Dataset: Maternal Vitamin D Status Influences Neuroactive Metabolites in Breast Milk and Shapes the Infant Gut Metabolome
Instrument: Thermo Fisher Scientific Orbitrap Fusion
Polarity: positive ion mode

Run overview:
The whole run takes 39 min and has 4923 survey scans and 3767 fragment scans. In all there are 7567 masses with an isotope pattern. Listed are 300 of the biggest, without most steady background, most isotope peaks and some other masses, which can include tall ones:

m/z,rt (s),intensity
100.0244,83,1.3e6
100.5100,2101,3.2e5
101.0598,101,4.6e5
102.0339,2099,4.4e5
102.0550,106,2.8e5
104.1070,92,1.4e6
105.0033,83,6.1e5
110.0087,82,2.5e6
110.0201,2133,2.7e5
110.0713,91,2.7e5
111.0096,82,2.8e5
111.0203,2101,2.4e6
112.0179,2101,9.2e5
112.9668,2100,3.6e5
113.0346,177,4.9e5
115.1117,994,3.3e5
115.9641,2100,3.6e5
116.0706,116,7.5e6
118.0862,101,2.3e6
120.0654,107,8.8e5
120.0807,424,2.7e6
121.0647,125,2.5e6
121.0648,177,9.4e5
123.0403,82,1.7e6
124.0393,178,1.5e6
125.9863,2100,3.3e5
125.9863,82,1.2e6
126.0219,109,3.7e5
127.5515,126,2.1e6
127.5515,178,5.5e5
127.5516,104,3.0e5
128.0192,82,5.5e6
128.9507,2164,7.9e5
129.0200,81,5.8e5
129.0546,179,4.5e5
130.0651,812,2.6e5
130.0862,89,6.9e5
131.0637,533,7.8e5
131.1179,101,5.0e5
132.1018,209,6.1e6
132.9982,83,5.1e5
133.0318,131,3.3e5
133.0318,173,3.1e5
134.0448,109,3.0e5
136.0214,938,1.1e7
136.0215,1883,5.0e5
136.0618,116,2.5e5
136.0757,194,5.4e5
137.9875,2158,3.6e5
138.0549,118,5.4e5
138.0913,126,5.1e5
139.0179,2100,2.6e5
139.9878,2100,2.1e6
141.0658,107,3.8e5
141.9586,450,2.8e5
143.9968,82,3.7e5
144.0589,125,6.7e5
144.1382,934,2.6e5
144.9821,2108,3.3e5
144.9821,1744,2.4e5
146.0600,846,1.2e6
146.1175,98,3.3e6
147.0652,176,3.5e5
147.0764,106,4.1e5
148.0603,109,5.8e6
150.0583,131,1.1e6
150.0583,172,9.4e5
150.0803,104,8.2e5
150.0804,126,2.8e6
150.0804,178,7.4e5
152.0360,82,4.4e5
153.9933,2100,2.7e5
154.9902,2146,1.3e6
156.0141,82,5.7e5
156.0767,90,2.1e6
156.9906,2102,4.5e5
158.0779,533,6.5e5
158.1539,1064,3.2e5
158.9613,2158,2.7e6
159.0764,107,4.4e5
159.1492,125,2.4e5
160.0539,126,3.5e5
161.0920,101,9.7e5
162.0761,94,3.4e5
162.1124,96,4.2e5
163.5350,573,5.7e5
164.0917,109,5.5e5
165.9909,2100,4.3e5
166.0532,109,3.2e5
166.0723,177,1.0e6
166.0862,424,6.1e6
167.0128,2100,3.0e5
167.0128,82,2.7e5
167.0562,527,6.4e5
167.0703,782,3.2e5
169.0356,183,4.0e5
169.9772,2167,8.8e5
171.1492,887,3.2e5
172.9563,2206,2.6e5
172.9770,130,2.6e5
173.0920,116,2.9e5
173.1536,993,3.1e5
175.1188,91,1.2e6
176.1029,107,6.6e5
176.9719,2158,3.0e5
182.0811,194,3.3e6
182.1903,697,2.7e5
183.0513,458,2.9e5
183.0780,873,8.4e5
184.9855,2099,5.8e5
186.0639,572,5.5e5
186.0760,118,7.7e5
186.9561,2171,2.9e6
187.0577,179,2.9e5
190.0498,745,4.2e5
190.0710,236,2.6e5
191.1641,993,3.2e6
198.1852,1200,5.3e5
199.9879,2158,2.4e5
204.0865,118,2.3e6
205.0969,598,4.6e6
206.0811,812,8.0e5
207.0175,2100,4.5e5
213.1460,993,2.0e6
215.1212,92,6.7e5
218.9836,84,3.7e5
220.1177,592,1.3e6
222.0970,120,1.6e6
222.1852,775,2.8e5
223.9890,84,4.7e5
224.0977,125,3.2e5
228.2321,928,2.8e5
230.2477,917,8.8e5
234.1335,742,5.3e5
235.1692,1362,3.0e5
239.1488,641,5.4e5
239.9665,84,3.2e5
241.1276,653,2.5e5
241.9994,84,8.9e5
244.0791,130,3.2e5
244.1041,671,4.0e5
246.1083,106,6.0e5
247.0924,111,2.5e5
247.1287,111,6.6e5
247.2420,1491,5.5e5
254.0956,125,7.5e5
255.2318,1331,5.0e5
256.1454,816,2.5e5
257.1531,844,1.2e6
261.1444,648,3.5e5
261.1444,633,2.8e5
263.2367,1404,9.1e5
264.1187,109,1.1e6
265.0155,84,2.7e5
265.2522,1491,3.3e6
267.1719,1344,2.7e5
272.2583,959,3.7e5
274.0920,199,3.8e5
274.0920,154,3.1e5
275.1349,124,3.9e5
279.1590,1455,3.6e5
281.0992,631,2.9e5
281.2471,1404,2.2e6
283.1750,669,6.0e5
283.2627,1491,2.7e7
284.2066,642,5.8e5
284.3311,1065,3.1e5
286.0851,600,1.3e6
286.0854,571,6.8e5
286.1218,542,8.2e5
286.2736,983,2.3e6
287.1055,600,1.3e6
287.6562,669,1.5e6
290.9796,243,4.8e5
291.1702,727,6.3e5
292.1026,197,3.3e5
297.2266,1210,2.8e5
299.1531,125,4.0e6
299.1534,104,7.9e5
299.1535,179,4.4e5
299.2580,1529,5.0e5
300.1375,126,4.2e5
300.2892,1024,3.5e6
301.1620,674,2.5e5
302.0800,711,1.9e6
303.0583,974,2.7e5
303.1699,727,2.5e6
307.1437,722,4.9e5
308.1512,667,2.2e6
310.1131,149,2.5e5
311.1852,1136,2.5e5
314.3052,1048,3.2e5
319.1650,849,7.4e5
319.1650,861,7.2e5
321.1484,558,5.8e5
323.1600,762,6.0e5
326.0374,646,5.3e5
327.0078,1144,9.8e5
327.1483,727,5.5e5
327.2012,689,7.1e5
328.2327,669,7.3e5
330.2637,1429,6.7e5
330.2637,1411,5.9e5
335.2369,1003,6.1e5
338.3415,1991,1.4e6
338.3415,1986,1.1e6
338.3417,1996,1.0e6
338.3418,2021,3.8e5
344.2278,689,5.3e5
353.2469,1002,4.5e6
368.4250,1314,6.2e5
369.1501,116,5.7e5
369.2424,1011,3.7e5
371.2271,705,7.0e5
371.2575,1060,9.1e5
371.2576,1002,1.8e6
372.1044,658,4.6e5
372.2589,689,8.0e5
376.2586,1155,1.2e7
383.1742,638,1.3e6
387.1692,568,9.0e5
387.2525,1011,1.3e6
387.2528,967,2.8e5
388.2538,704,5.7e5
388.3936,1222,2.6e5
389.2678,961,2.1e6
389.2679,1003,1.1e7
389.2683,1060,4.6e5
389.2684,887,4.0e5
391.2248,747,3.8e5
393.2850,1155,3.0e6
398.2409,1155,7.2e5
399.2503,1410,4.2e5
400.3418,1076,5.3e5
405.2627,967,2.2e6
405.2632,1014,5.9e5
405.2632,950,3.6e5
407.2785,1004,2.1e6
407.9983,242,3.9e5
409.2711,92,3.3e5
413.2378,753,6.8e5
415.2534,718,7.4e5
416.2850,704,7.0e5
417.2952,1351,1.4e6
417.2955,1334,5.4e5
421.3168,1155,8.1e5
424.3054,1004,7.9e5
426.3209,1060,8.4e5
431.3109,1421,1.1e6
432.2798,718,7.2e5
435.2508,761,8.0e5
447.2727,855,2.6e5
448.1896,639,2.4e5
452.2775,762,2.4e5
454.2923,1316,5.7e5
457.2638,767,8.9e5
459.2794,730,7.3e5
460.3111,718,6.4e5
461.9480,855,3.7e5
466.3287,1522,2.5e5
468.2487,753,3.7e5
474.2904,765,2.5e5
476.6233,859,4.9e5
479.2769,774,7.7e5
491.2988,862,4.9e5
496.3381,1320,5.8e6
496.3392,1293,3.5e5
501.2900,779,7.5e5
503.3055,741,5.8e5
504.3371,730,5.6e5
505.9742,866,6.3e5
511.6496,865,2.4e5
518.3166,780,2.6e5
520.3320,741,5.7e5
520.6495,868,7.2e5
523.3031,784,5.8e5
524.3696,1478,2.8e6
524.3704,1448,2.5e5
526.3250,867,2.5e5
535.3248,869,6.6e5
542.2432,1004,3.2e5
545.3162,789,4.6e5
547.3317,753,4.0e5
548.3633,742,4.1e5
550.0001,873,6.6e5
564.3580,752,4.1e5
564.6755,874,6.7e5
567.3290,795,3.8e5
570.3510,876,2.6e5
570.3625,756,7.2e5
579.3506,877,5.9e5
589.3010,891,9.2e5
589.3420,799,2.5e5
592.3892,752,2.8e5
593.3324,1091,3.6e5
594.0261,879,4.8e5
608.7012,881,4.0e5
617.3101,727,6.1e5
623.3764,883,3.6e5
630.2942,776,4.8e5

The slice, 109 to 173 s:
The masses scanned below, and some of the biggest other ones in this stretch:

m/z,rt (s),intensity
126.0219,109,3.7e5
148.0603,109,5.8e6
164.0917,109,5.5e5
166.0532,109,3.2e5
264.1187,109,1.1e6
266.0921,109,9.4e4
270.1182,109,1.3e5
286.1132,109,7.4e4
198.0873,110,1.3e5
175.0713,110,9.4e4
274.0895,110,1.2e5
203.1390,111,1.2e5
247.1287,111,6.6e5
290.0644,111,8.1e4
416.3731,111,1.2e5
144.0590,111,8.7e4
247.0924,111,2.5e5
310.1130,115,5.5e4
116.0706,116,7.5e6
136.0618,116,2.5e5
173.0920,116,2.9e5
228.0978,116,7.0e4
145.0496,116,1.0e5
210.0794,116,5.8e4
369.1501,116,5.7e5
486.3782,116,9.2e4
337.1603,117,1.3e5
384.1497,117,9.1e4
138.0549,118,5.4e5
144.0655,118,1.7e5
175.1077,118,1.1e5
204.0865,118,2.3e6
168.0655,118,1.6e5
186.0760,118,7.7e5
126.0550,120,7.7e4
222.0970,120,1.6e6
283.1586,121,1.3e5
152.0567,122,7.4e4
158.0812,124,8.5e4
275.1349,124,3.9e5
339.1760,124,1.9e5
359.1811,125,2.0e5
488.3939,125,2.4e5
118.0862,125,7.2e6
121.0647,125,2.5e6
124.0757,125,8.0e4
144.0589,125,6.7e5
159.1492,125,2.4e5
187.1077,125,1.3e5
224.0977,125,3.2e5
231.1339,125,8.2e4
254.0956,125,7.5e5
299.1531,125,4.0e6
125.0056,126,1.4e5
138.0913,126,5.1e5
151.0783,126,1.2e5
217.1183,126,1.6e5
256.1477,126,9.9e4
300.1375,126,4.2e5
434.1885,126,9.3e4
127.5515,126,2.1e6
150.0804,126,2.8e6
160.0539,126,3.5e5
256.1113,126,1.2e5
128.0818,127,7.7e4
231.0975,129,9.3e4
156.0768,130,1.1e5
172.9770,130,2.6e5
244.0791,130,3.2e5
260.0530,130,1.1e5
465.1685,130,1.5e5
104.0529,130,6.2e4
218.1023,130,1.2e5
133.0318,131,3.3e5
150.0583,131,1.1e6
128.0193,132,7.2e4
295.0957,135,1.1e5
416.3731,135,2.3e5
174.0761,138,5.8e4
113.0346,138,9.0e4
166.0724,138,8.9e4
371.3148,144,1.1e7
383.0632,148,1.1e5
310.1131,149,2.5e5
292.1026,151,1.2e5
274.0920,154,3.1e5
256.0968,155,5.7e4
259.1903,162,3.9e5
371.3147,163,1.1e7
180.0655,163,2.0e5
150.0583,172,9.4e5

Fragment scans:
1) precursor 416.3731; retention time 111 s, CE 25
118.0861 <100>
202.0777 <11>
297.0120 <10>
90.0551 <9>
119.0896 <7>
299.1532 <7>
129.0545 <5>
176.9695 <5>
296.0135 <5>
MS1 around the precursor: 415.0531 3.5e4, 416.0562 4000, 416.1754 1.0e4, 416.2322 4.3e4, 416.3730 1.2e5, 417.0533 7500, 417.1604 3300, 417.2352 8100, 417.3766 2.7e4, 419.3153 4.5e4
Composition C24H50NO4+; not identified further. (p = 0.96).
Fragment ions: 129.0545 C6H9O3+

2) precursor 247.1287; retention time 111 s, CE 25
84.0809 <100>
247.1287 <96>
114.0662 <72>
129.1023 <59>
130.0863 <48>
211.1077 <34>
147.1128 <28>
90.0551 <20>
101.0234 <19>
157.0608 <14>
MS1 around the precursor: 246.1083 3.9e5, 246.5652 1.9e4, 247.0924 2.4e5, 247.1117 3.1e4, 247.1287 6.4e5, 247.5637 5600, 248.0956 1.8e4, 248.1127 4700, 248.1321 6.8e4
[M+H]+ of C10H18N2O5; best candidate, uncertain: 6-amino-2-(3-carboxypropanoylamino)hexanoic acid, NCCCCC(NC(=O)CCC(=O)O)C(=O)O. (p = 0.66). Class: Carboxylic acids and derivatives.
Fragment ions: 84.0809 C5H10N+ (C5H9NO5 lost); 90.0551 C3H8NO2+ (C7H11NO3 lost); 101.0234 C4H5O3+ (C6H14N2O2 lost); 129.1023 C6H13N2O+ (C4H6O4 lost); 130.0863 C6H12NO2+ (C4H7NO3 lost); 147.1128 C6H15N2O2+ (C4H4O3 lost); 157.0608 C6H9N2O3+ (C4H10O2 lost); 211.1077 C10H15N2O3+ (2 H2O lost); 247.1287 C10H19N2O5+ precursor
Chance of each structure for C10H18N2O5 [M+H]+: 6-amino-2-(3-carboxypropanoylamino)hexanoic acid, NCCCCC(NC(=O)CCC(=O)O)C(=O)O 0.66; not listed 0.34

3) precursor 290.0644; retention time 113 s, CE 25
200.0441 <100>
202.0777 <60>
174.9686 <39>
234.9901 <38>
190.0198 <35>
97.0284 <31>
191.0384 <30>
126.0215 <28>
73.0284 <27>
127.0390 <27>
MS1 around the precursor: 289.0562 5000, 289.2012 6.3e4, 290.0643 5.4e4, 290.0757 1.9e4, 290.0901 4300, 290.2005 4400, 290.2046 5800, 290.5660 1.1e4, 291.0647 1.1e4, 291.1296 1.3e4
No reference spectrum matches. No confident formula. Small ions: 127.0390 C6H7O3+, 97.0284 C5H5O2+, 73.0284 C3H5O2+.

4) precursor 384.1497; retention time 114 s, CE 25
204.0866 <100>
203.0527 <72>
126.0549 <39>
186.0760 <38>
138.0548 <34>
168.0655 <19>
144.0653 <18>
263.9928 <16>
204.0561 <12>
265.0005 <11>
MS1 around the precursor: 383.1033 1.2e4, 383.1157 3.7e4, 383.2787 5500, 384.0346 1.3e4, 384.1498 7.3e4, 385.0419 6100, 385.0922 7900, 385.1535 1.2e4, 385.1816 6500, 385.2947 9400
[M+H]+ of C14H25NO11: Gal.beta.1-4GlcNAc, CC(=O)NC1C(O)OC(CO)C(OC2OC(CO)C(O)C(O)C2O)C1O, or an isomer much like it. (p = 0.91).
Fragment ions: 126.0549 C6H8NO2+; 138.0548 C7H8NO2+; 144.0653 C6H10NO3+; 168.0655 C8H10NO3+; 186.0760 C8H12NO4+ (C6H14O7 lost); 204.0866 C8H14NO5+ (C6H12O6 lost)
Chance of each structure for C14H25NO11 [M+H]+: Gal.beta.1-4GlcNAc, CC(=O)NC1C(O)OC(CO)C(OC2OC(CO)C(O)C(O)C2O)C1O 0.25; Glycan Lacto-N-biose, CC(=O)NC1C(O)OC(CO)C(O)C1OC1OC(CO)C(O)C(O)C1O 0.14; beta-Galp-(1->6)-GlcNAcp, CC(=O)NC1C(O)OC(COC2OC(CO)C(O)C(O)C2O)C(O)C1O 0.07; beta-GalpNAc-(1->2)-Galp, CC(=O)NC1C(OC2C(O)OC(CO)C(O)C2O)OC(CO)C(O)C1O 0.03; not listed 0.51

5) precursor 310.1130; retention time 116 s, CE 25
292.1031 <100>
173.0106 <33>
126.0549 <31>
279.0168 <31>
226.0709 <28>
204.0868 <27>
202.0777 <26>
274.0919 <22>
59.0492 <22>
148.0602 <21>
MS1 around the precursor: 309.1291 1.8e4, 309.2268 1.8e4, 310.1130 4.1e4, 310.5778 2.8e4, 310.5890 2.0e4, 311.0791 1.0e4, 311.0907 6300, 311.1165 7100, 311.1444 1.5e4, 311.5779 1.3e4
Composition C11H20NO9+; not identified further. (p = 0.96).
Fragment ions: 59.0492 C3H7O+; 126.0549 C6H8NO2+ (C5H12O7 lost); 148.0602 C5H10NO4+ (C6H10O5 lost); 204.0868 C8H14NO5+ (C3H6O4 lost); 226.0709 C10H12NO5+; 274.0919 C11H16NO7+ (2 H2O lost); 292.1031 C11H18NO8+ (H2O lost)
Chance of each structure for C11H19NO9 [M+H]+: Aceneuramic acid, CC(=O)NC(C(O)CC(=O)C(=O)O)C(O)C(O)C(O)CO 0.04; O=C(O)CCC(NC1OC(CO)C(O)C(O)C1O)C(=O)O 0.03; N-acetylneuraminate, CC(=O)NC1C(O)CC(O)(C(=O)O)OC1C(O)C(O)CO 0.03; not listed 0.90

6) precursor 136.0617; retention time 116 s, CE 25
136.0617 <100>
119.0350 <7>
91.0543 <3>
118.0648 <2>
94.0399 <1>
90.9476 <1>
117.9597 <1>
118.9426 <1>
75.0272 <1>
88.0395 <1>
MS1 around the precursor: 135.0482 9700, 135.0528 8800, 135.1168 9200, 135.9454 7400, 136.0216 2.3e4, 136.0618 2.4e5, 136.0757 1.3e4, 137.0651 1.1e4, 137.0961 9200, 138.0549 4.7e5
Composition C5H6N5+; not identified further. (p = 1.00). Class: Imidazopyrimidines.
Fragment ions: 94.0399 C4H4N3+ (CH2N2 lost); 119.0350 C5H3N4+ (NH3 lost); 136.0617 C5H6N5+ precursor

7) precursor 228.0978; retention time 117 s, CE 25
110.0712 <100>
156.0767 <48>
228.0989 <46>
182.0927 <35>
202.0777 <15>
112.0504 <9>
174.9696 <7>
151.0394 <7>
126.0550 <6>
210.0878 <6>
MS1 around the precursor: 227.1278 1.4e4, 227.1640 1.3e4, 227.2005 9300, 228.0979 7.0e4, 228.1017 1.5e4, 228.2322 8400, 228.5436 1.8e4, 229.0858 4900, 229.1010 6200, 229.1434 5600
Likely 2-(1-carboxyethylamino)-3-(1H-imidazol-5-yl)propanoic acid, CC(NC(Cc1cnc[nH]1)C(=O)O)C(=O)O or a close isomer (C9H13N3O4, [M+H]+). (p = 0.78). Class: Carboxylic acids and derivatives.
Fragment ions: 110.0712 C5H8N3+ (C4H6O4 lost); 112.0504 C4H6N3O+ (C5H8O3 lost); 126.0550 C6H8NO2+ (C3H6N2O2 lost); 151.0394 C8H7O3+ (CH7N3O lost); 156.0767 C6H10N3O2+ (C3H4O2 lost); 182.0927 C8H12N3O2+ (CH2O2 lost); 210.0878 C9H12N3O3+ (H2O lost); 228.0989 C9H14N3O4+ precursor

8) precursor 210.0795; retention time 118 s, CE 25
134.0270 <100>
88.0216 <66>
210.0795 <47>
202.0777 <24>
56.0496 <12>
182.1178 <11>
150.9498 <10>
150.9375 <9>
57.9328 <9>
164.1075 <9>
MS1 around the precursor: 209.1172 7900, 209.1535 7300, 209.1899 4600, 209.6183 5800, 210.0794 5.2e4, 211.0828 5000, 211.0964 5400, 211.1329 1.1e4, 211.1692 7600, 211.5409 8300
Tentative composition C7H16NO4S+. This scan alone may not settle the call. (p = 0.89).
Fragment ions: 56.0496 C3H6N+ (C4H10O4S lost); 88.0216 C3H6NS+ (C4H10O4 lost); 134.0270 C4H8NO2S+ (C3H8O2 lost); 210.0795 C7H16NO4S+ precursor
Chance of each structure for C7H15NO4S [M+H]+: 2-amino-4-(2,3-dihydroxypropylsulfanyl)butanoic acid, NC(CCSCC(O)CO)C(=O)O 0.24; not listed 0.76

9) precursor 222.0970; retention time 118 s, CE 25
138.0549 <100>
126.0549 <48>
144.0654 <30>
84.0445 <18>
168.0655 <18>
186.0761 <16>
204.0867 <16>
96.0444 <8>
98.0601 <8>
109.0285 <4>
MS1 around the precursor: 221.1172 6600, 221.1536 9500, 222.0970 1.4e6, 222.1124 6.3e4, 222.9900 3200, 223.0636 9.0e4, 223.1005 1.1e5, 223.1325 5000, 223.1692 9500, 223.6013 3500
Neutral formula C8H15NO6 ([M+H]+); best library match N-acetylglucosamine, SMILES CC(=O)NC1C(O)OC(CO)C(O)C1O. The spectrum does not separate it from N-Acetyl-D-Mannosamine (CC(O)=NC(C=O)C(O)C(O)C(O)CO).
Fragment ions: 84.0445 C4H6NO+ (C4H10O5 lost); 96.0444 C5H6NO+; 98.0601 C5H8NO+ (C3H8O5 lost); 109.0285 C6H5O2+; 126.0549 C6H8NO2+; 138.0549 C7H8NO2+; 144.0654 C6H10NO3+ (C2H6O3 lost); 168.0655 C8H10NO3+ (3 H2O lost); 186.0761 C8H12NO4+ (2 H2O lost); 204.0867 C8H14NO5+ (H2O lost)

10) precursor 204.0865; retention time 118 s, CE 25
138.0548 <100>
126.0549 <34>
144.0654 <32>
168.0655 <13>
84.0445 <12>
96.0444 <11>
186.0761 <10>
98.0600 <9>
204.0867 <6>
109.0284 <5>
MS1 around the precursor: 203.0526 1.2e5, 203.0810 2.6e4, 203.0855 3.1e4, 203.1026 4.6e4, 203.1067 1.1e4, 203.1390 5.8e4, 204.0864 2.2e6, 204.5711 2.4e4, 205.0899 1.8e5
Appears at about the same time as scan 9, and the two masses fit one molecule, C8H15NO6, as [M+H]+ there and [M+H-H2O]+ here. The ion is then C8H14NO5+.
Fragment ions: 84.0445 C4H6NO+ (C4H8O4 lost); 96.0444 C5H6NO+ (C3H8O4 lost); 98.0600 C5H8NO+ (C3H6O4 lost); 109.0284 C6H5O2+; 126.0549 C6H8NO2+ (C2H6O3 lost); 138.0548 C7H8NO2+; 144.0654 C6H10NO3+ (C2H4O2 lost); 168.0655 C8H10NO3+ (2 H2O lost); 186.0761 C8H12NO4+ (H2O lost); 204.0867 C8H14NO5+ precursor

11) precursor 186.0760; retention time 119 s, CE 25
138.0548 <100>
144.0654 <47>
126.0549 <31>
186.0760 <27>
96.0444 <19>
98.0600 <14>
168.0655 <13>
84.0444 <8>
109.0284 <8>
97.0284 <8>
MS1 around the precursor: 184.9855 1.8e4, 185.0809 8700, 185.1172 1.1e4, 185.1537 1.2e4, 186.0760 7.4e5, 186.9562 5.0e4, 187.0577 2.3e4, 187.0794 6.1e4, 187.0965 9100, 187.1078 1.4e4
Appears at about the same time as scan 9, and together they fit one molecule, C8H15NO6, as [M+H]+ there and [M+H-2H2O]+ here. That would make the ion C8H12NO4+.
Fragment ions: 84.0444 C4H6NO+ (C4H6O3 lost); 96.0444 C5H6NO+ (C3H6O3 lost); 97.0284 C5H5O2+ (C3H7NO2 lost); 98.0600 C5H8NO+ (C3H4O3 lost); 109.0284 C6H5O2+ (C2H7NO2 lost); 126.0549 C6H8NO2+ (C2H4O2 lost); 138.0548 C7H8NO2+ (CH4O2 lost); 144.0654 C6H10NO3+ (C2H2O lost); 168.0655 C8H10NO3+ (H2O lost); 186.0760 C8H12NO4+ precursor

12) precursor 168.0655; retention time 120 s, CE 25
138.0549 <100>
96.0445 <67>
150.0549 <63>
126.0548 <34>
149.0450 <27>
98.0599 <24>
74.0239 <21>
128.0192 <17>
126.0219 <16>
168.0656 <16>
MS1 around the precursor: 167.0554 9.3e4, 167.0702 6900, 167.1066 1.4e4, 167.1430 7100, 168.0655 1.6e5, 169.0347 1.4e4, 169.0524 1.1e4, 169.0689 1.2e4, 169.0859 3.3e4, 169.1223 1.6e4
Comes out with scan 4, whose fragments include this mass, so it may be a piece formed before the scan. Going by this scan only: Composition C8H10NO3+; not identified further. May be an in-source fragment. (p = 0.98).
Fragment ions: 74.0239 C2H4NO2+ (C6H6O lost); 96.0445 C5H6NO+ (C3H4O2 lost); 98.0599 C5H8NO+ (C3H2O2 lost); 126.0548 C6H8NO2+ (C2H2O lost); 138.0549 C7H8NO2+ (CH2O lost); 150.0549 C8H8NO2+ (H2O lost); 168.0656 C8H10NO3+ precursor

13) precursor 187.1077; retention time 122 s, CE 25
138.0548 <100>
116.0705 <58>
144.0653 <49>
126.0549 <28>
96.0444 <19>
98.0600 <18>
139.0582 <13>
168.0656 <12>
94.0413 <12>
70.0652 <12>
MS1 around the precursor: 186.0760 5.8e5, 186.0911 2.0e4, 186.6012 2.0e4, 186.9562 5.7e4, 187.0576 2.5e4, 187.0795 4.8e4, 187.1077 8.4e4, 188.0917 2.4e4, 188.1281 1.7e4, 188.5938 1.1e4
Composition C8H15N2O3+; not identified further. (p = 0.99).
Fragment ions: 70.0652 C4H8N+ (C4H7NO3 lost); 94.0413 C6H6O+•; 96.0444 C5H6NO+ (C3H9NO2 lost); 98.0600 C5H8NO+ (C3H7NO2 lost); 116.0705 C5H10NO2+ (C3H5NO lost); 126.0549 C6H8NO2+ (C2H7NO lost); 138.0548 C7H8NO2+; 144.0653 C6H10NO3+ (C2H5N lost)
Chance of each structure for C8H14N2O3 [M+H]+: Alanyl-proline, CC(N)C(=O)N1CCCC1C(=O)O 0.33; not listed 0.67

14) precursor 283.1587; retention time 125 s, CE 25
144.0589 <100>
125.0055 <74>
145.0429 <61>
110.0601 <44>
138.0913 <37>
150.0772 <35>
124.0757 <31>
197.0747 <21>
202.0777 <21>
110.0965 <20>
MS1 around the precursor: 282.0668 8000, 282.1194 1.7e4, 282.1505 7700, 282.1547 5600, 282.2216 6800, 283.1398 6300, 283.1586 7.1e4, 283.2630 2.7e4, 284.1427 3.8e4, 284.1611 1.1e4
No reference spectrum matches. Tentative formulas, best first: C13H23N4OS+, score 0.52. The first would be C13H22N4OS as [M+H]+. If C13H23N4OS+: assigned product ions: 197.0747 C9H13N2OS+, 145.0429 C5H9N2OS+, 144.0589 C5H10N3S+, 138.0913 C8H12NO+, 125.0055 C6H5OS+, 124.0757 C7H10NO+, 110.0965 C7H12N+, 110.0601 C6H8NO+.

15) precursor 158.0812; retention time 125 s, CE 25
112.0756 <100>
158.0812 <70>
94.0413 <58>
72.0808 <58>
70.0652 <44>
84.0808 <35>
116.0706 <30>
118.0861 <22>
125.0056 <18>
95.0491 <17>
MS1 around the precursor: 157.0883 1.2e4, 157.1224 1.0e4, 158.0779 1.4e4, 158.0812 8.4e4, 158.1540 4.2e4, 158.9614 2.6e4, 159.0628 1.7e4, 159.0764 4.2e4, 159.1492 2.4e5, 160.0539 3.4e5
Ion C7H12NO3+, likely [M+H]+ of C7H11NO3; structure open. (p = 0.82) The spectrum may be mixed.
Fragment ions: 70.0652 C4H8N+ (C3H4O3 lost); 72.0808 C4H10N+ (C3H2O3 lost); 84.0808 C5H10N+ (C2H2O3 lost); 94.0413 C6H6O+•; 95.0491 C6H7O+ (CH5NO2 lost); 112.0756 C6H10NO+ (CH2O2 lost); 116.0706 C5H10NO2+ (C2H2O lost); 158.0812 C7H12NO3+ precursor

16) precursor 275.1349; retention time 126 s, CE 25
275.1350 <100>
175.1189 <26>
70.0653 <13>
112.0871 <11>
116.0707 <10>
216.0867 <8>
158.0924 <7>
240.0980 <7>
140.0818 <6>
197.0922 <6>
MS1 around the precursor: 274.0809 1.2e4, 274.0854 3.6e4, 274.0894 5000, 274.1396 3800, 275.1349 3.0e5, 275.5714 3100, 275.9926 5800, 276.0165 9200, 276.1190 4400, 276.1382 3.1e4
C10H18N4O5, [M+H]+: 5-carbamimidamido-2-(3-carboxypropanoylamino)pentanoic acid or an isomer (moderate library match). N=C(N)NCCCC(NC(=O)CCC(=O)O)C(=O)O. Compound class: Organic acids and derivatives > Carboxylic acids and derivatives.
Fragment ions: 70.0653 C4H8N+; 112.0871 C5H10N3+ (C5H9NO5 lost); 116.0707 C5H10NO2+ (C5H9N3O3 lost); 140.0818 C6H10N3O+ (C4H9NO4 lost); 158.0924 C6H12N3O2+ (C4H7NO3 lost); 175.1189 C6H15N4O2+ (C4H4O3 lost); 197.0922 C9H13N2O3+ (CH6N2O2 lost); 216.0867 C9H14NO5+ (CH5N3 lost); 240.0980 C10H14N3O4+ (H2O + NH3 lost); 275.1350 C10H19N4O5+ precursor

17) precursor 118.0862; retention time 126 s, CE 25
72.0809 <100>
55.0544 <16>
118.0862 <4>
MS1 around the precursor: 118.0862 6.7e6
Composition C5H12NO2+; not identified further. (p = 1.00). Class: Carboxylic acids and derivatives.
Fragment ions: 55.0544 C4H7+ (CH5NO2 lost); 72.0809 C4H10N+ (CH2O2 lost); 118.0862 C5H12NO2+ precursor

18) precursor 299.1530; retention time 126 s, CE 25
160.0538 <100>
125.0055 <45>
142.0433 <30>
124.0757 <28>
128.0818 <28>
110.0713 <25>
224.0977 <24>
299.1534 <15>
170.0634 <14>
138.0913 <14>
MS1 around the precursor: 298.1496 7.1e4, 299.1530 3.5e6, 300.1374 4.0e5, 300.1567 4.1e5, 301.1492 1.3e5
Ion C13H23N4O2S+, likely [M+H]+ of C13H22N4O2S; structure open. (p = 0.91).
Fragment ions: 110.0713 C5H8N3+ (C8H15NO2S lost); 124.0757 C7H10NO+ (C6H13N3OS lost); 125.0055 C6H5OS+ (C7H18N4O lost); 128.0818 C5H10N3O+ (C8H13NOS lost); 138.0913 C8H12NO+ (C5H11N3OS lost); 142.0433 C5H8N3S+ (C8H15NO2 lost); 160.0538 C5H10N3OS+ (C8H13NO lost); 170.0634 C8H12NOS+ (C5H11N3O lost); 224.0977 C11H16N2OS+•; 299.1534 C13H23N4O2S+ precursor

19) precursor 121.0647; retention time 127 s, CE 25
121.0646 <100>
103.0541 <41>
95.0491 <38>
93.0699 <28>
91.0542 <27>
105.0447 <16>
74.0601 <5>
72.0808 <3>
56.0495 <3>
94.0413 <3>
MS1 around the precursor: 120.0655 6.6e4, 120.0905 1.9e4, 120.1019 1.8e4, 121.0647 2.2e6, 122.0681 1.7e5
Composition C8H9O+; not identified further. (p = 1.00).
Fragment ions: 91.0542 C7H7+ (CH2O lost); 93.0699 C7H9+ (CO lost); 95.0491 C6H7O+ (C2H2 lost); 103.0541 C8H7+ (H2O lost); 121.0646 C8H9O+ precursor

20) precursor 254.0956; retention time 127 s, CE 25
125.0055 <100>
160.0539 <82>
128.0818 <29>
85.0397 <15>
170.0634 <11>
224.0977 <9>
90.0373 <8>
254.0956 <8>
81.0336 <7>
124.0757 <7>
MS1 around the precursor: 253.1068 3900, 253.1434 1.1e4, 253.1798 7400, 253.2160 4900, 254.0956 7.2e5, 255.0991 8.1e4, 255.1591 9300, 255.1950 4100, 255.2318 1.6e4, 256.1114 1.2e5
Ion C11H16N3O2S+, likely [M+H]+ of C11H15N3O2S; structure open. (p = 0.71).
Fragment ions: 81.0336 C5H5O+ (C6H11N3OS lost); 85.0397 C3H5N2O+ (C8H11NOS lost); 90.0373 C3H8NS+ (C8H8N2O2 lost); 124.0757 C7H10NO+ (C4H6N2OS lost); 125.0055 C6H5OS+ (C5H11N3O lost); 128.0818 C5H10N3O+ (C6H6OS lost); 160.0539 C5H10N3OS+ (C6H6O lost); 170.0634 C8H12NOS+ (C3H4N2O lost); 254.0956 C11H16N3O2S+ precursor

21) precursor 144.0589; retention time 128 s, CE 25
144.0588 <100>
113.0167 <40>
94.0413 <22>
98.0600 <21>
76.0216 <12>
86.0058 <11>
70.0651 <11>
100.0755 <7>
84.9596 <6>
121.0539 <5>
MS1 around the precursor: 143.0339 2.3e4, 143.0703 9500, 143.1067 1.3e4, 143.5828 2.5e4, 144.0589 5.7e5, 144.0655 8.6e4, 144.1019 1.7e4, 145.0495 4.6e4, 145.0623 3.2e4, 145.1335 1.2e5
Tentative composition C5H10N3S+. (p = 0.87).
Fragment ions: 70.0651 C4H8N+ (CH2N2S lost); 76.0216 C2H6NS+ (C3H4N2 lost); 86.0058 C3H4NS+ (C2H6N2 lost); 113.0167 C4H5N2S+ (CH5N lost); 144.0588 C5H10N3S+ precursor

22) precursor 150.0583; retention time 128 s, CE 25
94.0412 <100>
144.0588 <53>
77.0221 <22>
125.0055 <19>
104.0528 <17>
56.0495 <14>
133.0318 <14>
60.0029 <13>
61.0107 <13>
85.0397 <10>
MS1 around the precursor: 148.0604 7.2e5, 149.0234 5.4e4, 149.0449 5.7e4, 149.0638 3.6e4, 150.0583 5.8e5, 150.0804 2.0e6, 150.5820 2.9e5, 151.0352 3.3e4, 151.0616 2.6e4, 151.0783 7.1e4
Tentative composition C5H12NO2S+. Much of the strong signal is not assigned to this ion. The spectrum may be mixed.

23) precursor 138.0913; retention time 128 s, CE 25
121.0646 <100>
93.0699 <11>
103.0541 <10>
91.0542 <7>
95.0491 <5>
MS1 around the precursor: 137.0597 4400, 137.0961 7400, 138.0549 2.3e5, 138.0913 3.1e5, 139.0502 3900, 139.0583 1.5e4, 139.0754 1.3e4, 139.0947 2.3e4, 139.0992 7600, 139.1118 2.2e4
Elutes with scan 18, which has this ion among its fragments, so it may be a piece broken off in the ion source. Going by this scan only: Composition C8H12NO+; not identified further. (p = 1.00).
Fragment ions: 91.0542 C7H7+ (CH5NO lost); 93.0699 C7H9+ (CH3NO lost); 95.0491 C6H7O+ (C2H5N lost); 103.0541 C8H7+ (H2O + NH3 lost); 121.0646 C8H9O+ (NH3 lost)

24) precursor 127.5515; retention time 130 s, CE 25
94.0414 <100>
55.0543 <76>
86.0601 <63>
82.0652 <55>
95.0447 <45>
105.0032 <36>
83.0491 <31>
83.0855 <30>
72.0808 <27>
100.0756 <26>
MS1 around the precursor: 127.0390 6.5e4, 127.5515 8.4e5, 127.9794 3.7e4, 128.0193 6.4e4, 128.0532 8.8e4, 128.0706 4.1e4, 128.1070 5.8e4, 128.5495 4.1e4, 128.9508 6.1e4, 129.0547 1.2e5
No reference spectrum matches. No confident formula.

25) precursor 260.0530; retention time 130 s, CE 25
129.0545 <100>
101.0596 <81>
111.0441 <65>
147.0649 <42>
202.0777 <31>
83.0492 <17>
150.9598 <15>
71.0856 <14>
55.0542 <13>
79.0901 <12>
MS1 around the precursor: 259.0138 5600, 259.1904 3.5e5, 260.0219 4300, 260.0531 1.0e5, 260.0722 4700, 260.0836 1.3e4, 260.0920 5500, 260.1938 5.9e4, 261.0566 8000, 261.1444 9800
Composition C8H15KNO6+; not identified further. Another ion of the same compound would help confirm this. (p = 0.95).
Fragment ions: 55.0542 C4H7+; 71.0856 C5H11+ (C3H4KNO6 lost); 83.0492 C5H7O+ (C3H8KNO5 lost); 101.0596 C5H9O2+ (C3H6KNO4 lost); 111.0441 C6H7O2+; 129.0545 C6H9O3+ (C2H6KNO3 lost); 147.0649 C6H11O4+ (C2H4KNO2 lost)

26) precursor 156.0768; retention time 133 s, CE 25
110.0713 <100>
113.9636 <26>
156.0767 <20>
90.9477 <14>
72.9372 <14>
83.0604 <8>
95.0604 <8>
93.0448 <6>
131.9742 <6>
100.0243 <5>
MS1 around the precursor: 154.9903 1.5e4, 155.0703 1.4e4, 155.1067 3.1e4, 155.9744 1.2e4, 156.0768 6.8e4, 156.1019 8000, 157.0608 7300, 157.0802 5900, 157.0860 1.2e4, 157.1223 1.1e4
Likely histidine, NC(Cc1c[nH]cn1)C(=O)O or a close isomer (C6H9N3O2, [M+H]+). (p = 0.80). Class: Carboxylic acids and derivatives.
Fragment ions: 83.0604 C4H7N2+ (C2H3NO2 lost); 93.0448 C5H5N2+ (CH5NO2 lost); 95.0604 C5H7N2+ (CH3NO2 lost); 110.0713 C5H8N3+ (CH2O2 lost); 156.0767 C6H10N3O2+ precursor
Chance of each structure for C6H9N3O2 [M+H]+: histidine, NC(Cc1c[nH]cn1)C(=O)O 0.45; not listed 0.55

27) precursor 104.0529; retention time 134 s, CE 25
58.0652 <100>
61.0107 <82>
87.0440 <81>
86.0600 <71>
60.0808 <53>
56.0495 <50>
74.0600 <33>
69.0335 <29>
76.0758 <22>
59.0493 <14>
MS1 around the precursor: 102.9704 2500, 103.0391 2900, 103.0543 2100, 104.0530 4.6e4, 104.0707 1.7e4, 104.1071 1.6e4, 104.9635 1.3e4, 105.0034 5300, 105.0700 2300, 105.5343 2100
Composition C4H10NS+; not identified further. May be an in-source fragment. (p = 0.96).
Fragment ions: 56.0495 C3H6N+ (CH4S lost); 58.0652 C3H8N+ (CH2S lost); 60.0808 C3H10N+ (CS lost); 61.0107 C2H5S+ (C2H5N lost)

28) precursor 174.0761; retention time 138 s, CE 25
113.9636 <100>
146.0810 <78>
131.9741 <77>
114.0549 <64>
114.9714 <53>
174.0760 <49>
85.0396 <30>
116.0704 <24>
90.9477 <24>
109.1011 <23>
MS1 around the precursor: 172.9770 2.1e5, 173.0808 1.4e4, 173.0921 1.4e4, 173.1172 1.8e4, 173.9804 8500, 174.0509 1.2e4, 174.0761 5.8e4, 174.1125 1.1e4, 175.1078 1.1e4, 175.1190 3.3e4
Tentative composition C7H12NO4+. Much of the strong signal is not assigned to this ion. The spectrum may be mixed.

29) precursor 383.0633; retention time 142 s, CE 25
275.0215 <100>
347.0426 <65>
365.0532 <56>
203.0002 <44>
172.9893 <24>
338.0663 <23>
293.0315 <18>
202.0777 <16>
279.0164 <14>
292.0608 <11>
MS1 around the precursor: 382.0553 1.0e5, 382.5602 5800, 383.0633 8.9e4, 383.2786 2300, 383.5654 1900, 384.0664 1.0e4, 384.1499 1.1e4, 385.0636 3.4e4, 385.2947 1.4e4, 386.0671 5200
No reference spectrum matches. Tentative formulas, best first: C15H16N2O8P+, score 0.61; C16H16ClN2O7+, score 0.39. The first would be C15H15N2O8P as [M+H]+. If C15H16N2O8P+: peaks explained: 365.0532 C15H14N2O7P+, 347.0426 C15H12N2O6P+, 293.0315 C12H10N2O5P+, 279.0164 C11H8N2O5P+, 275.0215 C12H8N2O4P+. Neutral losses: H2O to 365.0532, 2 H2O to 347.0426, C6H12O6 to 203.0002.

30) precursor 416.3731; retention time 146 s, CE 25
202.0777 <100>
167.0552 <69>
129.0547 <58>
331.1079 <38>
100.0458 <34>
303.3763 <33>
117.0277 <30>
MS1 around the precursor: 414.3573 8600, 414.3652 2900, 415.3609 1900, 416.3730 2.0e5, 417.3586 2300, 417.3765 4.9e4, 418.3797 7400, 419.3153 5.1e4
Ion C24H50NO4+, likely [M+NH4]+ of C24H46O4; structure open. Much of the strong signal is not assigned to this ion.

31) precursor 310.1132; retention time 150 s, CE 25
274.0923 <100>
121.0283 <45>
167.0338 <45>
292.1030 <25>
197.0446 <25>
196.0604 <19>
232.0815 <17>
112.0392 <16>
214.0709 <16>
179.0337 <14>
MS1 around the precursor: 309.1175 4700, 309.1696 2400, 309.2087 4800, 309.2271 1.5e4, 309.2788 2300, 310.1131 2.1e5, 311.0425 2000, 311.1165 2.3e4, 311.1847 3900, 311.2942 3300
Level 2: N-acetylneuraminate | C11H19NO9 | [M+H]+ | CC(O)=NC1C(O)CC(O)(C(=O)O)OC1C(O)C(O)CO The isomer Aceneuramic acid (CC(=O)NC(C(O)CC(=O)C(=O)O)C(O)C(O)C(O)CO) fits about as well.
Fragment ions: 112.0392 C5H6NO2+ (C6H14O7 lost); 121.0283 C7H5O2+; 167.0338 C8H7O4+; 179.0337 C9H7O4+; 196.0604 C9H10NO4+; 197.0446 C9H9O5+; 214.0709 C9H12NO5+; 232.0815 C9H14NO6+ (C2H6O3 lost); 274.0923 C11H16NO7+ (2 H2O lost); 292.1030 C11H18NO8+ (H2O lost)

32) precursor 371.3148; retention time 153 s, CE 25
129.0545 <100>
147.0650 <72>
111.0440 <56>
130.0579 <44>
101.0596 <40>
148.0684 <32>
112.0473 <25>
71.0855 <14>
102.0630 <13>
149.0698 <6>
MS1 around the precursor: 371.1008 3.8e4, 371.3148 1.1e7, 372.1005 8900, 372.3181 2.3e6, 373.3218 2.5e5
[M+H]+ of C22H42O4; best candidate, uncertain: Di(2-ethylhexyl) adipate, CCCCC(CC)COC(=O)CCCCC(=O)OCC(CC)CCCC. (p = 0.69). Class: Fatty Acyls.
Fragment ions: 71.0855 C5H11+; 101.0596 C5H9O2+; 111.0440 C6H7O2+; 129.0545 C6H9O3+; 147.0650 C6H11O4+
Chance of each structure for C22H42O4 [M+H]+: Di(2-ethylhexyl) adipate, CCCCC(CC)COC(=O)CCCCC(=O)OCC(CC)CCCC 0.69; not listed 0.31

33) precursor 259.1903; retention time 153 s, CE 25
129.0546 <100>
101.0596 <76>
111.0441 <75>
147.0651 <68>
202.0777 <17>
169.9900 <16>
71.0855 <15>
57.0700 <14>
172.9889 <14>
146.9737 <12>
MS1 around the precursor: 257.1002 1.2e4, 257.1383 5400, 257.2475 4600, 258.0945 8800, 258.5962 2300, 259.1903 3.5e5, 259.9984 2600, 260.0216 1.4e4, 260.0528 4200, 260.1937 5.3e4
Likely Mono(2-ethylhexyl) adipate, CCCCC(CC)COC(=O)CCCCC(=O)O or a close isomer (C14H26O4, [M+H]+). (p = 0.81). Class: Fatty Acyls.
Fragment ions: 57.0700 C4H9+; 71.0855 C5H11+ (C9H16O4 lost); 101.0596 C5H9O2+ (C9H18O2 lost); 111.0441 C6H7O2+; 129.0546 C6H9O3+ (C8H18O lost); 147.0651 C6H11O4+ (C8H16 lost)
Chance of each structure for C14H26O4 [M+H]+: Mono(2-ethylhexyl) adipate, CCCCC(CC)COC(=O)CCCCC(=O)O 0.20; Diisobutyl adipate, CC(C)COC(=O)CCCCC(=O)OCC(C)C 0.04; not listed 0.76

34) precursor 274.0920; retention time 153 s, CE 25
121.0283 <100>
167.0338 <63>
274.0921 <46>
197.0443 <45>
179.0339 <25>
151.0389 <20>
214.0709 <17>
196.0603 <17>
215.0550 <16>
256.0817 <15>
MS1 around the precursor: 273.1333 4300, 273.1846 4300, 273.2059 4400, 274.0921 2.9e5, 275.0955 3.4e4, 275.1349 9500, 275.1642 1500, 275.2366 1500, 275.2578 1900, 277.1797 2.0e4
Composition C11H16NO7+; not identified further. (p = 1.00).
Fragment ions: 121.0283 C7H5O2+ (C4H11NO5 lost); 151.0389 C8H7O3+ (C3H9NO4 lost); 167.0338 C8H7O4+ (C3H9NO3 lost); 179.0339 C9H7O4+; 196.0603 C9H10NO4+ (C2H6O3 lost); 197.0443 C9H9O5+ (C2H7NO2 lost); 214.0709 C9H12NO5+ (C2H4O2 lost); 215.0550 C9H11O6+ (C2H5NO lost); 256.0817 C11H14NO6+ (H2O lost); 274.0921 C11H16NO7+ precursor

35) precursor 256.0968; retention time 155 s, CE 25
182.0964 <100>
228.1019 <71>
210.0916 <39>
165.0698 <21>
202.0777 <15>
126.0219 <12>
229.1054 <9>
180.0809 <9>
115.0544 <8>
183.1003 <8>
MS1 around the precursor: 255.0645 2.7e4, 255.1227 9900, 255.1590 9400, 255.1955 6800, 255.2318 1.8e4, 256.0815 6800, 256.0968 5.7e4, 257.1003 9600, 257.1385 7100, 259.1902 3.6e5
Ion C15H14NO3+, likely [M+H]+ of C15H13NO3; structure open. (p = 0.78).
Fragment ions: 115.0544 C9H7+ (C6H7NO3 lost); 165.0698 C13H9+ (C2H5NO3 lost); 180.0809 C13H10N+ (C2H4O3 lost); 182.0964 C13H12N+ (C2H2O3 lost); 210.0916 C14H12NO+ (CH2O2 lost); 228.1019 C14H14NO2+ (CO lost)
Chance of each structure for C15H13NO3 [M+H]+: O=Cc1ccc2n1C(Cc1ccccc1)C(=O)OC2 0.16; not listed 0.84

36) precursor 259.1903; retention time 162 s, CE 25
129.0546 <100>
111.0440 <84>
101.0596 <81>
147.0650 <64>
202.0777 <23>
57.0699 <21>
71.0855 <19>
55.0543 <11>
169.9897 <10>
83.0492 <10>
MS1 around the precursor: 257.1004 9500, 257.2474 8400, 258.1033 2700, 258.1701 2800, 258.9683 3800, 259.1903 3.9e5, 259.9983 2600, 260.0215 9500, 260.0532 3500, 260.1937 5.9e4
Likely Mono(2-ethylhexyl) adipate, CCCCC(CC)COC(=O)CCCCC(=O)O or a close isomer (C14H26O4, [M+H]+). (p = 0.82).
Fragment ions: 55.0543 C4H7+; 57.0699 C4H9+; 71.0855 C5H11+ (C9H16O4 lost); 83.0492 C5H7O+ (C9H20O3 lost); 101.0596 C5H9O2+ (C9H18O2 lost); 111.0440 C6H7O2+; 129.0546 C6H9O3+ (C8H18O lost); 147.0650 C6H11O4+ (C8H16 lost)
Chance of each structure for C14H26O4 [M+H]+: Mono(2-ethylhexyl) adipate, CCCCC(CC)COC(=O)CCCCC(=O)O 0.20; Diisobutyl adipate, CC(C)COC(=O)CCCCC(=O)OCC(C)C 0.04; not listed 0.76

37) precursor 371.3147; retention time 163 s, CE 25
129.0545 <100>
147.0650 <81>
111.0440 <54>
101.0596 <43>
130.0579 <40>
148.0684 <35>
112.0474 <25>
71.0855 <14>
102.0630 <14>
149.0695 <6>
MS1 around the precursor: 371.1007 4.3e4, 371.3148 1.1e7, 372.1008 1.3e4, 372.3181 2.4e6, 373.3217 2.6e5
Formula C22H42O4, ion [M+H]+. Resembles Di(2-ethylhexyl) adipate (CCCCC(CC)COC(=O)CCCCC(=O)OCC(CC)CCCC) but not peak for peak; possibly an isomer.
Fragment ions: 71.0855 C5H11+; 101.0596 C5H9O2+; 111.0440 C6H7O2+; 129.0545 C6H9O3+; 147.0650 C6H11O4+

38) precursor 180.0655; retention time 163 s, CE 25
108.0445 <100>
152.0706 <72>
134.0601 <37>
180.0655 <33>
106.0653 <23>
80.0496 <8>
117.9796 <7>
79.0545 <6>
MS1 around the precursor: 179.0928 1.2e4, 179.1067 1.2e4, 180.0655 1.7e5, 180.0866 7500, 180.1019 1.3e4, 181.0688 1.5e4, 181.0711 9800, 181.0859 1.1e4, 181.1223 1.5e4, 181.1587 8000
Composition C9H10NO3+; not identified further. (p = 1.00).
Fragment ions: 79.0545 C6H7+ (C3H3NO3 lost); 80.0496 C5H6N+ (C4H4O3 lost); 106.0653 C7H8N+ (C2H2O3 lost); 108.0445 C6H6NO+ (C3H4O2 lost); 134.0601 C8H8NO+ (CH2O2 lost); 152.0706 C8H10NO2+ (CO lost); 180.0655 C9H10NO3+ precursor
Chance of each structure: 2-[2-formyl-5-(hydroxymethyl)pyrrol-1-yl]propanoic acid, CC(C(=O)O)n1c(C=O)ccc1CO as [M+H-H2O]+ (in silico) 0.13; CC1C(=O)OCc2ccc(C=O)n21 as [M+H]+ 0.11; not listed 0.76

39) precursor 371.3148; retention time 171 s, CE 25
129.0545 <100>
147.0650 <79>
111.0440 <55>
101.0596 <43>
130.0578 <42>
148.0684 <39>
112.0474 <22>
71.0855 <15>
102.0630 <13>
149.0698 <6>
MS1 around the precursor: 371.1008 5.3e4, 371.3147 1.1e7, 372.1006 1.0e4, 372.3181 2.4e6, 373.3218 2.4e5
[M+H]+ of C22H42O4. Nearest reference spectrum Di(2-ethylhexyl) adipate, CCCCC(CC)COC(=O)CCCCC(=O)OCC(CC)CCCC; the fit is partial, so an isomer is as likely.
Fragment ions: 71.0855 C5H11+; 101.0596 C5H9O2+; 111.0440 C6H7O2+; 129.0545 C6H9O3+; 147.0650 C6H11O4+

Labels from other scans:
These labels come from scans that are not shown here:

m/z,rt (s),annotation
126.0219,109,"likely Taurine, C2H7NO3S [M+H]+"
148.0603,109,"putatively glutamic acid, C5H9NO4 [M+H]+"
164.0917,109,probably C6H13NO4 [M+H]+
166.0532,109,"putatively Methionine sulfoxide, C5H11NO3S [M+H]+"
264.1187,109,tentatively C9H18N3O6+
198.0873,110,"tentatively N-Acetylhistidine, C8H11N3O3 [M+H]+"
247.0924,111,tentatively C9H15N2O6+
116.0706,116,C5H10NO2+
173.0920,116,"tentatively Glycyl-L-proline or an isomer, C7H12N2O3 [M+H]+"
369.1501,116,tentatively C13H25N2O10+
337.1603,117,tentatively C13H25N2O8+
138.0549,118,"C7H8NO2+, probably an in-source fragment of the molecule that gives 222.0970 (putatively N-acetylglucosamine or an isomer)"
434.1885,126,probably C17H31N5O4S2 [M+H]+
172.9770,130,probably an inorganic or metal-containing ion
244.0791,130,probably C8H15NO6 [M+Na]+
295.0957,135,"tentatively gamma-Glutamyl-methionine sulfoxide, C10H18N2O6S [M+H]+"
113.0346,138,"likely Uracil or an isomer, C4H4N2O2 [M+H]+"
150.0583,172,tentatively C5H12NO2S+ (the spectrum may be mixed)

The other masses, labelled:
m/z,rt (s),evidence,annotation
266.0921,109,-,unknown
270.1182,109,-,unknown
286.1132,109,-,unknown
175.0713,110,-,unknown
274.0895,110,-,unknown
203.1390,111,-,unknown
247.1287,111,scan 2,"tentatively 6-amino-2-(3-carboxypropanoylamino)hexanoic acid, C10H18N2O5 [M+H]+"
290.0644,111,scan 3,unknown
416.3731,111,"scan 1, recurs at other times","C24H50NO4+ (perhaps background, or a peak's tail)"
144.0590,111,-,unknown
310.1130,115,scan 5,C11H20NO9+
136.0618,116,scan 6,C5H6N5+
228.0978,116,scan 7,"likely 2-(1-carboxyethylamino)-3-(1H-imidazol-5-yl)propanoic acid or an isomer, C9H13N3O4 [M+H]+"
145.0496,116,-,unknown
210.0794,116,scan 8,tentatively C7H16NO4S+
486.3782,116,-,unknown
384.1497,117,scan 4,"Gal.beta.1-4GlcNAc or an isomer, C14H25NO11 [M+H]+"
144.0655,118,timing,probably an in-source fragment of the molecule that gives 222.0970 (putatively N-acetylglucosamine or an isomer)
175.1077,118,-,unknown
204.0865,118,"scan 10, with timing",probably [M+H-H2O]+ of the molecule that gives 222.0970 (putatively N-acetylglucosamine or an isomer)
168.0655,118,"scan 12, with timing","C8H10NO3+, probably an in-source fragment of the molecule that gives 222.0970 (putatively N-acetylglucosamine or an isomer)"
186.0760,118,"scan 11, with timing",probably [M+H-2H2O]+ of the molecule that gives 222.0970 (putatively N-acetylglucosamine or an isomer)
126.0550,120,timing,probably an in-source fragment of the molecule that gives 222.0970 (putatively N-acetylglucosamine or an isomer)
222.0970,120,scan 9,"putatively N-acetylglucosamine or an isomer, C8H15NO6 [M+H]+"
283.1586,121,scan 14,unknown
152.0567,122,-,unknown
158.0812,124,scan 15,probably C7H11NO3 [M+H]+ (the spectrum may be mixed)
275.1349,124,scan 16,"tentatively 5-carbamimidamido-2-(3-carboxypropanoylamino)pentanoic acid or an isomer, C10H18N4O5 [M+H]+"
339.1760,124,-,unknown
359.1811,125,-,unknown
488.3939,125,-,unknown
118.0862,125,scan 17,C5H12NO2+
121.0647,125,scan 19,C8H9O+
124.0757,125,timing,probably an in-source fragment of the molecule that gives 299.1531 (C13H22N4O2S)
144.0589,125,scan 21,tentatively C5H10N3S+
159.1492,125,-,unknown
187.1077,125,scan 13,C8H15N2O3+
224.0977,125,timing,probably an in-source fragment of the molecule that gives 299.1531 (C13H22N4O2S)
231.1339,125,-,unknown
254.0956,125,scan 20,probably C11H15N3O2S [M+H]+
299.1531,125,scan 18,probably C13H22N4O2S [M+H]+
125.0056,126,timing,probably an in-source fragment of the molecule that gives 299.1531 (C13H22N4O2S)
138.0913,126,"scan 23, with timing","C8H12NO+, probably an in-source fragment of the molecule that gives 299.1531 (C13H22N4O2S)"
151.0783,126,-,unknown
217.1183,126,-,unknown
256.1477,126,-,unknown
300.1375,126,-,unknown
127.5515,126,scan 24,unknown
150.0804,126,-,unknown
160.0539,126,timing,probably an in-source fragment of the molecule that gives 299.1531 (C13H22N4O2S)
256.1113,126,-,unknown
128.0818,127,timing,probably an in-source fragment of the molecule that gives 299.1531 (C13H22N4O2S)
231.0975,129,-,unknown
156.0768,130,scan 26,"likely histidine or an isomer, C6H9N3O2 [M+H]+"
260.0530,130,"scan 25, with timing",probably [M+K]+ of the molecule that gives 244.0791 (C8H15NO6)
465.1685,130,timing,probably [2M+Na]+ of the molecule that gives 244.0791 (C8H15NO6)
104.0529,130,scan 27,probably C4H10NS+
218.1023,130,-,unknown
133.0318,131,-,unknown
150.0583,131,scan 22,tentatively C5H12NO2S+ (the spectrum may be mixed)
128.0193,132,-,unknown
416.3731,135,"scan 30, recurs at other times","probably C24H46O4 [M+NH4]+ (the spectrum may be mixed) (perhaps background, or a peak's tail)"
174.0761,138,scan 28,tentatively C7H12NO4+ (the spectrum may be mixed)
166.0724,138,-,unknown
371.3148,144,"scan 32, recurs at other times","tentatively Di(2-ethylhexyl) adipate, C22H42O4 [M+H]+, usually a lab contaminant (perhaps background, or a peak's tail)"
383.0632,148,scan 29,unknown
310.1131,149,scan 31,"putatively N-acetylneuraminate or an isomer, C11H19NO9 [M+H]+"
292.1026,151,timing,probably [M+H-H2O]+ of the molecule that gives 310.1131 (putatively N-acetylneuraminate or an isomer)
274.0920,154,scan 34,C11H16NO7+
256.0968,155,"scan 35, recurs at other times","probably C15H13NO3 [M+H]+ (perhaps background, or a peak's tail)"
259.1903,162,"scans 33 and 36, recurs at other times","likely Mono(2-ethylhexyl) adipate or an isomer, C14H26O4 [M+H]+, usually a lab contaminant (perhaps background, or a peak's tail)"
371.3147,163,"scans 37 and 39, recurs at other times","tentatively Di(2-ethylhexyl) adipate or an isomer, C22H42O4 [M+H]+, usually a lab contaminant (perhaps background, or a peak's tail)"
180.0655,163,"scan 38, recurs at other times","C9H10NO3+ (perhaps background, or a peak's tail)"

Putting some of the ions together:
- At 120 s, 7 masses probably come from one molecule, putatively N-acetylglucosamine or an isomer (C8H15NO6): 222.0970 [M+H]+, 204.0865 [M+H-H2O]+, 186.0760 [M+H-2H2O]+, 126.0550 fragment, 138.0549 fragment, 144.0655 fragment and 168.0655 fragment.
- At 125 s, 7 masses probably come from one molecule, C13H22N4O2S: 299.1531 [M+H]+, 124.0757 fragment, 125.0056 fragment, 128.0818 fragment, 138.0913 fragment, 160.0539 fragment and 224.0977 fragment.
- At 130 s, 3 masses probably come from one molecule, C8H15NO6: 244.0791 [M+Na]+, 260.0530 [M+K]+ and 465.1685 [2M+Na]+.
- At 149 s, 2 masses probably come from one molecule, putatively N-acetylneuraminate or an isomer (C11H19NO9): 310.1131 [M+H]+ and 292.1026 [M+H-H2O]+.